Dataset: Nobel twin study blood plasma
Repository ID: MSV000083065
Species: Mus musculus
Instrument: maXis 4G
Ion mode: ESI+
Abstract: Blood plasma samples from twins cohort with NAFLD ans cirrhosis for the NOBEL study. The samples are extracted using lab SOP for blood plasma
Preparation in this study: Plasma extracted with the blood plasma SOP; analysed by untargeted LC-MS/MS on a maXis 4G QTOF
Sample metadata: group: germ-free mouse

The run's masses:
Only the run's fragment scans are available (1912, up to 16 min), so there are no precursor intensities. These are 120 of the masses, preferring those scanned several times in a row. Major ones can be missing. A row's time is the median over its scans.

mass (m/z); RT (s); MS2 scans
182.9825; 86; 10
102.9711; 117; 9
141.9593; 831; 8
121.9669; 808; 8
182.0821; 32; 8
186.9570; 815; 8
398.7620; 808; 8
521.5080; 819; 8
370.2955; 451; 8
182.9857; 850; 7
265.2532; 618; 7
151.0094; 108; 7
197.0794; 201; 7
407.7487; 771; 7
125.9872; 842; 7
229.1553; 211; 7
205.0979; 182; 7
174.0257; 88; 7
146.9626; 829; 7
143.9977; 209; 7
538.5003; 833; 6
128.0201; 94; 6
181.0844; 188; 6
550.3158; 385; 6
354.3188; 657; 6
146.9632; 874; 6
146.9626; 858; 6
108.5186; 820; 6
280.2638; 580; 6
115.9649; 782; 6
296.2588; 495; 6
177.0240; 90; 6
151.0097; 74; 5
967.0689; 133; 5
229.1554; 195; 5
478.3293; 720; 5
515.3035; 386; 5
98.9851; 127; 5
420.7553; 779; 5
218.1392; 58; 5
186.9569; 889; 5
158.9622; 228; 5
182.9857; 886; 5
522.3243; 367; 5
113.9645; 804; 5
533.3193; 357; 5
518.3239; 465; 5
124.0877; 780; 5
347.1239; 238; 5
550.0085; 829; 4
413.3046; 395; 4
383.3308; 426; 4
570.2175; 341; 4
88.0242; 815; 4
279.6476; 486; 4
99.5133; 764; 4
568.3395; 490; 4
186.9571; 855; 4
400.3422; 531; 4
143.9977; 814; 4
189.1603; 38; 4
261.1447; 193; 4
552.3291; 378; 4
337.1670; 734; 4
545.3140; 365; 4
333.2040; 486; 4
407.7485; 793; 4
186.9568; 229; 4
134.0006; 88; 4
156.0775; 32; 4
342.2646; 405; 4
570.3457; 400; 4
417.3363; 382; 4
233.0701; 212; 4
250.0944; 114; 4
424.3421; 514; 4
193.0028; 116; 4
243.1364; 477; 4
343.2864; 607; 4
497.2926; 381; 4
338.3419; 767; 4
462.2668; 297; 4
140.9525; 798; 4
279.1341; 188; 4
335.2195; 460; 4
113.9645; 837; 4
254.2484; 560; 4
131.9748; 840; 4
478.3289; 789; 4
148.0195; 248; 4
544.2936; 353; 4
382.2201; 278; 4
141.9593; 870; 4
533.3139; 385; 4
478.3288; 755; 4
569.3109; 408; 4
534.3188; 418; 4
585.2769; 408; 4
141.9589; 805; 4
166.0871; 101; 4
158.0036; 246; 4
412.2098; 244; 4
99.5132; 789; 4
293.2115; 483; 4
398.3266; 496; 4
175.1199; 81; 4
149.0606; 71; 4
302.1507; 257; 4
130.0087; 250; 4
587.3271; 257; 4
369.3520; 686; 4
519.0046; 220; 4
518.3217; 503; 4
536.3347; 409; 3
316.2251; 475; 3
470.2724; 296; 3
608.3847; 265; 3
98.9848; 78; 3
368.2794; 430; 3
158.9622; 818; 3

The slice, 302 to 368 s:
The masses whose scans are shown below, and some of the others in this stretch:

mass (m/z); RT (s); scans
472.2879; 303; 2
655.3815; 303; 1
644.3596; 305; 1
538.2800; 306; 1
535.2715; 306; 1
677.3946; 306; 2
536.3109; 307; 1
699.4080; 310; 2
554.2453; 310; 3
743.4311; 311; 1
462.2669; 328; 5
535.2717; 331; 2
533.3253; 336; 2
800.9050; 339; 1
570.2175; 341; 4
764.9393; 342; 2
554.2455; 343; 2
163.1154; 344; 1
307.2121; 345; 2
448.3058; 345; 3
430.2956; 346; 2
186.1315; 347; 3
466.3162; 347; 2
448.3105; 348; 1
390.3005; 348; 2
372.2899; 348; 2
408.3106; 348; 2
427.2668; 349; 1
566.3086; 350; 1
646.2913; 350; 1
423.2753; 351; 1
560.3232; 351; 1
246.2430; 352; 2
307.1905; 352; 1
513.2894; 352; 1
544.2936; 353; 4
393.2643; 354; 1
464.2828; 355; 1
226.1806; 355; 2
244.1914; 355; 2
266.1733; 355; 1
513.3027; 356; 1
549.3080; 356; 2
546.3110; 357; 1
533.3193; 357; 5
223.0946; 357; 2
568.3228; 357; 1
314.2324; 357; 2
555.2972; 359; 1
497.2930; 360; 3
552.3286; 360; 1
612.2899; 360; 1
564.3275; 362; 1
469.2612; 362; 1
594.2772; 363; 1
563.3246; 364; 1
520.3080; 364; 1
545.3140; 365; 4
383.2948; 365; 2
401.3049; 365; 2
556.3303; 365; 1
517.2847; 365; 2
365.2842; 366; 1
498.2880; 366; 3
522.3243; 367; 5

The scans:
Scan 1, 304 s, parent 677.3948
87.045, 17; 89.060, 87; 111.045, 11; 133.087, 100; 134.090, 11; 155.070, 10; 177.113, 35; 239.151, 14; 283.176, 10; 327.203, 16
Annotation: Ion formula probably C30H61O16+. A better scan would help confirm this. (p = 0.79).
Annotated peaks: 87.045 C4H7O2+; 89.060 C4H9O2+; 111.045 C6H7O2+; 133.087 C6H13O3+; 155.070 C8H11O3+; 177.113 C8H17O4+; 239.151 C10H23O6+; 283.176 C12H27O7+; 327.203 C14H31O8+

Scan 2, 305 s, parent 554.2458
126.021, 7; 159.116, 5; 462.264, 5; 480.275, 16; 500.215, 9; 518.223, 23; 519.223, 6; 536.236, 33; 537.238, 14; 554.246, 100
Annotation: Precursor loses H2O to 536.236, 3 H2O to 500.215. Formula: undetermined. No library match.

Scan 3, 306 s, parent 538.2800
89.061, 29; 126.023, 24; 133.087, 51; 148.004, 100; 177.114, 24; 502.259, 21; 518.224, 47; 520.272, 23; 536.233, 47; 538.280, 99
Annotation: C26H45NNaO7S+; most likely C26H45NO7S as [M+Na]+. No structure assigned. (p = 0.94). Class: Steroids and steroid derivatives.
Structure candidates for C26H45NO7S [M+Na]+, most likely first: taurohyocholic acid, CC(CCC(=O)NCCS(=O)(=O)O)C1CCC2C3C(O)C(O)C4CC(O)CCC4(C)C3CCC12C, p=7%; CC(CCC(=O)NCCS(=O)(=O)O)C1CCC2C3(O)CCC4CC(O)CCC4(C)C3CC(O)C12C, p=4%; other, p=89%
Annotated peaks: 126.023 C2H8NO3S+; 520.272 C26H43NNaO6S+; 538.280 precursor

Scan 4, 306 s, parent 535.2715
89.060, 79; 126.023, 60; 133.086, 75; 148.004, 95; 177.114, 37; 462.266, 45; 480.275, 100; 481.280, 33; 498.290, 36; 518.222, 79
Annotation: By mass alone: 89.060 C4H9O2+. Formula: undetermined. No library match.

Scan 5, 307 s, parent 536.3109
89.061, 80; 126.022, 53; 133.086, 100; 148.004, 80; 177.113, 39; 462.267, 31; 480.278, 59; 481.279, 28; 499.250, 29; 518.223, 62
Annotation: Formula: undetermined. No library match.

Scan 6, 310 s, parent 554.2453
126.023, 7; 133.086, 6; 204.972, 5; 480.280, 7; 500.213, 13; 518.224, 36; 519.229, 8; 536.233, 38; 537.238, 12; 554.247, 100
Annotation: Formula: undetermined. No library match.

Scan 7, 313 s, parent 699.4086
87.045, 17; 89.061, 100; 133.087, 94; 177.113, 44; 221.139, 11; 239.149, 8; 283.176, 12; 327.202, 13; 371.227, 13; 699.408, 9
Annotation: By mass alone: 133.087 C6H13O3+, 89.061 C4H9O2+, 87.045 C4H7O2+. Formula: undetermined. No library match.

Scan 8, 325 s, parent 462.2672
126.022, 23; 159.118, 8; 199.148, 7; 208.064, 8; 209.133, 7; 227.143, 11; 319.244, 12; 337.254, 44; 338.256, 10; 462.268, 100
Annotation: Ion formula probably C26H40NO4S+. (p = 0.64).
Annotated peaks: 126.022 C2H8NO3S+; 159.118 C12H15+; 199.148 C15H19+; 208.064 C7H14NO4S+; 209.133 C16H17+; 227.143 C16H19O+; 319.244 C24H31+; 337.254 C24H33O+; 462.268 precursor

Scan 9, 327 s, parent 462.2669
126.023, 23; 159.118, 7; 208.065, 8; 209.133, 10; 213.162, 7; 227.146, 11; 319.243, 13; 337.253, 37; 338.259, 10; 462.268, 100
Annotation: Composition C26H40NO4S+; not identified further. A better scan would help confirm this. (p = 0.95).
Annotated peaks: 126.023 C2H8NO3S+; 159.118 C12H15+; 208.065 C7H14NO4S+; 209.133 C16H17+; 319.243 C24H31+; 337.253 C24H33O+; 462.268 precursor

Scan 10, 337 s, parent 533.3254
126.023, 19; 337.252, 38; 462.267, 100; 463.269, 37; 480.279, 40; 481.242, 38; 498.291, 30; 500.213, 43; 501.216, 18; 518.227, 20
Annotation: [M+NH4]+ of C26H45NO7S; probably Taurocholic acid, CC(CCC(=O)NCCS(=O)(=O)O)C1CCC2C3C(O)CC4CC(O)CCC4(C)C3CC(O)C12C or a near isomer. (p = 0.82). Class: Steroids and steroid derivatives.
Structure candidates for C26H45NO7S [M+NH4]+, most likely first: Taurocholic acid, CC(CCC(=O)NCCS(=O)(=O)O)C1CCC2C3C(O)CC4CC(O)CCC4(C)C3CC(O)C12C, p=42%; CC(CCC(=O)NCCS(=O)(=O)O)C1CCC2C3(O)CCC4CC(O)CCC4(C)C3CC(O)C12C, p=9%; CC(CCC(=O)NCCS(=O)(=O)O)C1CCC2C3C(O)CC4CC(O)CCC4(C)C3(O)CCC12C, p=5%; CC1CC(O)CC2CC(O)C3C(CC(O)C4(C)C(C(C)CCC(=O)NCCS(=O)(=O)O)CCC34)C12, p=5%; CC(CCC(=O)NCCS(=O)(=O)O)C1C(O)CC2C3C(O)CC4CC(O)CCC4(C)C3CCC21C, p=4%; other, p=35%
Annotated peaks: 126.023 C2H8NO3S+; 337.252 C16H37N2O3S+; 480.279 C26H42NO5S+; 498.291 C26H44NO6S+

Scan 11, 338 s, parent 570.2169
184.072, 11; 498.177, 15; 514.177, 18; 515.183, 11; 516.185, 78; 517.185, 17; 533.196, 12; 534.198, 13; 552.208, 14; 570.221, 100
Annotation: Precursor loses H2O to 552.208, 2 H2O to 534.198, 3 H2O to 516.185. Formula: undetermined. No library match.

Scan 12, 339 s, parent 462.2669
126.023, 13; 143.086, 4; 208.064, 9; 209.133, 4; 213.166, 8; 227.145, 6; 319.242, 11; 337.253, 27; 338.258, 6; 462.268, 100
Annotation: Composition C26H40NO4S+; not identified further. A better scan would help confirm this. (p = 0.95).
Annotated peaks: 126.023 C2H8NO3S+; 143.086 C11H11+; 208.064 C7H14NO4S+; 209.133 C16H17+; 213.166 C16H21+; 227.145 C16H19O+; 319.242 C24H31+; 337.253 C24H33O+; 462.268 precursor

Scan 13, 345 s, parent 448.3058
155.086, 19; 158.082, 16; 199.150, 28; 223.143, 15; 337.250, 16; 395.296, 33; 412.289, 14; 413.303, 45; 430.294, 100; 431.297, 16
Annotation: Composition C26H42NO5+; not identified further.

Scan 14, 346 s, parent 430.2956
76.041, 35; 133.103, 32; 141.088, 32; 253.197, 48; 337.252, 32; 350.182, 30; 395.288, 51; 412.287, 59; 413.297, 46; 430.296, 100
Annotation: Ion formula probably C26H40NO4+.

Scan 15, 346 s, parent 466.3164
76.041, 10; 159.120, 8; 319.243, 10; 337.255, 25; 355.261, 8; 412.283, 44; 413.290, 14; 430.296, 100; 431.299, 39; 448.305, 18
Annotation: Likely glycocholic acid, CC(CCC(=O)NCC(=O)O)C1CCC2C3C(O)CC4CC(O)CCC4(C)C3CC(O)C12C (C26H43NO6, [M+H]+). (p = 0.86). Class: Steroids and steroid derivatives.
Structure candidates for C26H43NO6 [M+H]+, most likely first: glycocholic acid, CC(CCC(=O)NCC(=O)O)C1CCC2C3C(O)CC4CC(O)CCC4(C)C3CC(O)C12C, p=86%; other, p=14%
Annotated peaks: 319.243 C24H31+; 337.255 C24H33O+; 412.283 C23H40O6+•; 413.290 C23H41O6+; 430.296 C26H40NO4+

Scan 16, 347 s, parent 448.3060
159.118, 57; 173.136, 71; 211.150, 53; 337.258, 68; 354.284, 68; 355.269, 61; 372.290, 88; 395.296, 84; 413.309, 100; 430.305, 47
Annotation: Comes out with scan 15, and together they fit one molecule, C26H43NO6, as [M+H]+ there and [M+H-H2O]+ here. So this ion is probably C26H42NO5+.

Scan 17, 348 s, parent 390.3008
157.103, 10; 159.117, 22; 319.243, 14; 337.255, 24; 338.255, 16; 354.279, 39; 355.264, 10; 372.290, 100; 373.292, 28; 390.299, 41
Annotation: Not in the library, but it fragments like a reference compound (CC(CCC(=O)OCCN)C1CCC2C3CCC4CC(=O)CCC4(C)C3CC(O)C12C) offset by -44.0262 = -C2H4O. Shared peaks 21, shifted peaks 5. Formula C24H39NO3, [M+H]+. The formula is firmer than the structure.
Annotated peaks: 157.103 C12H13+; 159.117 C12H15+; 319.243 C24H31+; 337.255 C24H33O+; 354.279 C24H36NO+; 355.264 C24H35O2+; 372.290 C24H38NO2+; 390.299 precursor

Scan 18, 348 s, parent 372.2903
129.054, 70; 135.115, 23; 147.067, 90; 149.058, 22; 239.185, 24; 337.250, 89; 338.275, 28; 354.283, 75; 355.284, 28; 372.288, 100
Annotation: Precursor loses H2O to 354.283. Formula: undetermined. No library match.

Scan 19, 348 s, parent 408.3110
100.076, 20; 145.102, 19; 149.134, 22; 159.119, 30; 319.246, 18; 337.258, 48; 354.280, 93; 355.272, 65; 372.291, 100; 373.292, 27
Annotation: Composition C24H42NO4+; not identified further. (p = 1.00). Class: Steroids and steroid derivatives.
Annotated peaks: 100.076 C5H10NO+; 145.102 C11H13+; 149.134 C11H17+; 354.280 C24H36NO+; 372.291 C24H38NO2+

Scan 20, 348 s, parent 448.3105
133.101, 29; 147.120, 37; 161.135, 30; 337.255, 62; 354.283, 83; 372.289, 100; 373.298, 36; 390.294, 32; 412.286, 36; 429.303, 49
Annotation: By mass alone: 133.101 C10H13+. Formula: undetermined. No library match.

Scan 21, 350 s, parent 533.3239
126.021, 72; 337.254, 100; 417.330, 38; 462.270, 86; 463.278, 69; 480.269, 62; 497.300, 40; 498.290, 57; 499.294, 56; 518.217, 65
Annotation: [M+NH4]+ of C26H45NO7S; a weak lead is Taurocholic acid, CC(CCC(=O)NCCS(=O)(=O)O)C1CCC2C3C(O)CC4CC(O)CCC4(C)C3CC(O)C12C or something close to it. A better scan would help confirm this. (p = 0.51).
Structure candidates for C26H45NO7S [M+NH4]+, most likely first: Taurocholic acid, CC(CCC(=O)NCCS(=O)(=O)O)C1CCC2C3C(O)CC4CC(O)CCC4(C)C3CC(O)C12C, p=18%; CC(CCC(=O)NCCS(=O)(=O)O)C1CCC2C3CC(O)C4CC(O)CCC4(C)C3CC(O)C12C, p=9%; CC(CCC(=O)NCCS(=O)(=O)O)C1CCC2C3(O)CCC4CC(O)CCC4(C)C3CC(O)C12C, p=7%; taurohyocholic acid, CC(CCC(=O)NCCS(=O)(=O)O)C1CCC2C3C(O)C(O)C4CC(O)CCC4(C)C3CCC12C, p=5%; other, p=61%
Annotated peaks: 462.270 C26H40NO4S+; 463.278 C26H41NO4S+•; 498.290 C26H44NO6S+

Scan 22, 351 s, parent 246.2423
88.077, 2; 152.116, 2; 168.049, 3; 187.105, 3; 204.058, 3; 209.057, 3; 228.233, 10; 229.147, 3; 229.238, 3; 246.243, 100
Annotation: Composition C14H32NO2+; not identified further.

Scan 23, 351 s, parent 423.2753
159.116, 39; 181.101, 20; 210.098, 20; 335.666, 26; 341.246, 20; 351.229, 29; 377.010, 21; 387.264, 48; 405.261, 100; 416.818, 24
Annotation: Ion formula probably C24H39O6+. A better scan would help confirm this. Much of the strong signal is not assigned to this ion.

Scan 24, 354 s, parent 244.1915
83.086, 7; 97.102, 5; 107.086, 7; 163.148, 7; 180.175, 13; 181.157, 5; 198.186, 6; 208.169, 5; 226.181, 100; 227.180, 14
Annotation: C13H26NO3+; most likely C13H25NO3 as [M+H]+. No structure assigned. (p = 0.95). Class: Fatty Acyls.
Structure candidates for C13H25NO3 [M+H]+, most likely first: 13-amino-13-oxotridecanoic acid, NC(=O)CCCCCCCCCCCC(=O)O (in silico), p=21%; other, p=79%
Annotated peaks: 83.086 C6H11+; 97.102 C7H13+; 107.086 C8H11+; 180.175 C12H22N+; 198.186 C12H24NO+; 226.181 C13H24NO2+

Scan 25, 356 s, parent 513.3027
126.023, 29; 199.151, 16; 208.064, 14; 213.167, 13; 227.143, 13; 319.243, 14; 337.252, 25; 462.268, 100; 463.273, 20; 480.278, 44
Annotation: Formula: undetermined. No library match.

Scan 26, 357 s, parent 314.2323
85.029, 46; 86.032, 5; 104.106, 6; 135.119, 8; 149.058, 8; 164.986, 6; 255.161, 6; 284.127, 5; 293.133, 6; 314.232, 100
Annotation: Composition C17H32NO4+; not identified further.

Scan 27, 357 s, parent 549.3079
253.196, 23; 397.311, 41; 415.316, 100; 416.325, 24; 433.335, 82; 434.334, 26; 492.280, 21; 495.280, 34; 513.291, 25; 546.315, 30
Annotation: C27H49O9S+; most likely C27H48O9S as [M+H]+. No structure assigned.

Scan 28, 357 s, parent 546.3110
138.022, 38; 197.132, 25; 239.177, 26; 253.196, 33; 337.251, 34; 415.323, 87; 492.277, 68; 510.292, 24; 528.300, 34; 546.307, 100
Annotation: Precursor loses 2 H2O to 510.292. Formula: undetermined. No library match.

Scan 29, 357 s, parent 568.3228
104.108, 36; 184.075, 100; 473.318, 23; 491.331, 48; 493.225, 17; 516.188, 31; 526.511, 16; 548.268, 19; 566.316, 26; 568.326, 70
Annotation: By mass alone: 104.108 C5H14NO+. Formula: undetermined. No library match.

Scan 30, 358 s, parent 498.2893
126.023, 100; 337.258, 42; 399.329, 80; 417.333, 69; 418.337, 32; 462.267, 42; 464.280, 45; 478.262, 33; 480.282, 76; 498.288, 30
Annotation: Composition C26H44NO6S+; not identified further. (p = 0.98). Class: Steroids and steroid derivatives.
Annotated peaks: 126.023 C2H8NO3S+; 480.282 C26H42NO5S+; 498.288 precursor

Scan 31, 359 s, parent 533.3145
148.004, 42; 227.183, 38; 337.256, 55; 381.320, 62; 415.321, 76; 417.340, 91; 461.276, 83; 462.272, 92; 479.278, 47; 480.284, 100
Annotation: Composition C27H49O8S+; not identified further. A better scan would help confirm this.

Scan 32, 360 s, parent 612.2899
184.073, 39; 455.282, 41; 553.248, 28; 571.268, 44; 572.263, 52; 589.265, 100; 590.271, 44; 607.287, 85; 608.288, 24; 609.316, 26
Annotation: Formula: undetermined. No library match.

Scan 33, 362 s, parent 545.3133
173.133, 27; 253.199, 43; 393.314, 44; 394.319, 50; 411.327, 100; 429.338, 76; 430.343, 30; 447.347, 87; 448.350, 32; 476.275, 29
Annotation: Composition C28H49O8S+; not identified further.

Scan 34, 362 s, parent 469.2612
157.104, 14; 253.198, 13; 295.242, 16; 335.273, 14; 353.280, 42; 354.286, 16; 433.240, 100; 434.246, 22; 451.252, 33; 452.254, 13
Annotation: Precursor loses H2O to 451.252. Formula: undetermined. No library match.

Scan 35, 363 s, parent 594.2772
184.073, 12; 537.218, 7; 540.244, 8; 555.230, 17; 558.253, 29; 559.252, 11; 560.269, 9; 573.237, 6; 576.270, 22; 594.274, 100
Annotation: Formula only (level 4): ion C30H38FN7O3P+; adduct uncertain.
Annotated peaks: 537.218 C27H31FN6O3P+; 558.253 C30H35N6O3P+•; 594.274 precursor

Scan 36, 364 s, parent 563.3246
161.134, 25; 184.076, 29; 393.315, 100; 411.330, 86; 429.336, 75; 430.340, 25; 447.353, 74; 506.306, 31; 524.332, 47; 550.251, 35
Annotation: Ion formula probably C28H51O9S+. Another ion of the same compound would help confirm this.

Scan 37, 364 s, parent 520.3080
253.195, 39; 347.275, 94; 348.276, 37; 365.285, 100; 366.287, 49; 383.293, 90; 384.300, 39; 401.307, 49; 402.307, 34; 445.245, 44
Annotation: Formula: undetermined. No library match.

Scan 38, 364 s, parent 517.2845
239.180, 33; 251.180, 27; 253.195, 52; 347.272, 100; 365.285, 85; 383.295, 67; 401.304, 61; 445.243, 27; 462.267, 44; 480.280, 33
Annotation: Formula: undetermined. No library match.

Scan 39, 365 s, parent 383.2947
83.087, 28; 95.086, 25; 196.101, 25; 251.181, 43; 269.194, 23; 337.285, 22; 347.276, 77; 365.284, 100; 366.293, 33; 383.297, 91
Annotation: Composition C26H39O2+; not identified further.

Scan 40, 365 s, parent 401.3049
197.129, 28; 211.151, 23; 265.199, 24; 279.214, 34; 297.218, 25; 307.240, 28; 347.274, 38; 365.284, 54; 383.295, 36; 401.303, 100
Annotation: Precursor loses H2O to 383.295, 3 H2O to 347.274. Formula: undetermined. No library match.

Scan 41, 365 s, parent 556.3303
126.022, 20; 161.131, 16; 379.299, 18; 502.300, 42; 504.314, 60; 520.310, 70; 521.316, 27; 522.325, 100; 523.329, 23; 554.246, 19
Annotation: Composition C29H50NO7S+; not identified further. (p = 0.93). Class: Steroids and steroid derivatives. A better scan would help confirm this.
Annotated peaks: 126.022 C2H8NO3S+; 379.299 C27H39O+; 502.300 C29H44NO4S+; 520.310 C29H46NO5S+; 521.316 C29H47NO5S+•

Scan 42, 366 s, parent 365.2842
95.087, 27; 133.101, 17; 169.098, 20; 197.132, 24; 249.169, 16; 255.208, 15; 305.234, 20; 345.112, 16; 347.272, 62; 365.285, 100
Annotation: Composition C26H37O+; not identified further. May be an in-source fragment. Much of the strong signal is not assigned to this ion.

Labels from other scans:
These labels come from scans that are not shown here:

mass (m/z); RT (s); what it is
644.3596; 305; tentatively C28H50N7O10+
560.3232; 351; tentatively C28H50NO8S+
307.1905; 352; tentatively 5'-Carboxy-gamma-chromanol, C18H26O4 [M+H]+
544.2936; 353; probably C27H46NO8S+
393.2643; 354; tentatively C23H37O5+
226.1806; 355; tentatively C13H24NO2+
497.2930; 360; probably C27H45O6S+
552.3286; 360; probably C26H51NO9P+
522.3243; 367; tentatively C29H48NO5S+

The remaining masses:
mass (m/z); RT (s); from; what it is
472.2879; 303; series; likely an ethoxylated polymer, one of a series 44.026 Da apart in neutral mass
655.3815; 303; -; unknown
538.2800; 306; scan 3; probably C26H45NO7S [M+Na]+
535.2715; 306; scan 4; unknown
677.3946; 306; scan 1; tentatively C30H61O16+
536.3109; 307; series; likely an ethoxylated polymer, one of a series 44.026 Da apart in neutral mass
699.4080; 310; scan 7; unknown
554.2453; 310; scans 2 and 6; unknown
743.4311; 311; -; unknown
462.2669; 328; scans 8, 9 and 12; tentatively C26H40NO4S+
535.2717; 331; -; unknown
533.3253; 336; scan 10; likely Taurocholic acid or an isomer, C26H45NO7S [M+NH4]+
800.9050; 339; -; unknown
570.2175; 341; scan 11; unknown
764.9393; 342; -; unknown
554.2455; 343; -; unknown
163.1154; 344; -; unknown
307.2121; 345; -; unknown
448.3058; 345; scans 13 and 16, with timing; probably [M+H-H2O]+ of the molecule that gives 466.3162 (likely glycocholic acid)
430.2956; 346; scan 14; tentatively C26H40NO4+
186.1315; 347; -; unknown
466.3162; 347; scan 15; likely glycocholic acid, C26H43NO6 [M+H]+
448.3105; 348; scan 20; unknown
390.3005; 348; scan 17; probably C24H39NO3 [M+H]+
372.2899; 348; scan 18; unknown
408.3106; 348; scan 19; C24H42NO4+
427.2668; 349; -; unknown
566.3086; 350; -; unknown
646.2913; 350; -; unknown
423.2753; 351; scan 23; tentatively C24H39O6+ (the spectrum may be mixed)
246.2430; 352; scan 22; probably C14H32NO2+
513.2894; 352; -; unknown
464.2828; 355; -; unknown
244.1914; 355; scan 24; probably C13H25NO3 [M+H]+
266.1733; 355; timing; probably [M+Na]+ of the molecule that gives 244.1914 (C13H25NO3)
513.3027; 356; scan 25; unknown
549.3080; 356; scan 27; probably C27H48O9S [M+H]+
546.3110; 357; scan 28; unknown
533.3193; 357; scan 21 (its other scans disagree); tentatively Taurocholic acid or an isomer, C26H45NO7S [M+NH4]+
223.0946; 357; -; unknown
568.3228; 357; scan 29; unknown
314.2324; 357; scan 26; probably C17H32NO4+
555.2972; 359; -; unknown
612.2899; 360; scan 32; unknown
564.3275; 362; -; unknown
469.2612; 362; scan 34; unknown
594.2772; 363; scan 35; C30H38FN7O3P+
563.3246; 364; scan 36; tentatively C28H51O9S+
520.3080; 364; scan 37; unknown
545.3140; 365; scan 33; probably C28H49O8S+
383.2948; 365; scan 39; probably C26H39O2+
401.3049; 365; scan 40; unknown
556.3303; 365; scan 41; probably C29H50NO7S+
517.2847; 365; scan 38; unknown
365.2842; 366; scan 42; probably C26H37O+ (the spectrum may be mixed)
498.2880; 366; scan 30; C26H44NO6S+

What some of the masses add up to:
- At 347 s, 2 masses probably come from one molecule, likely glycocholic acid (C26H43NO6): 466.3162 [M+H]+ and 448.3058 [M+H-H2O]+.
- At 355 s, 2 masses probably come from one molecule, C13H25NO3: 244.1914 [M+H]+ and 266.1733 [M+Na]+.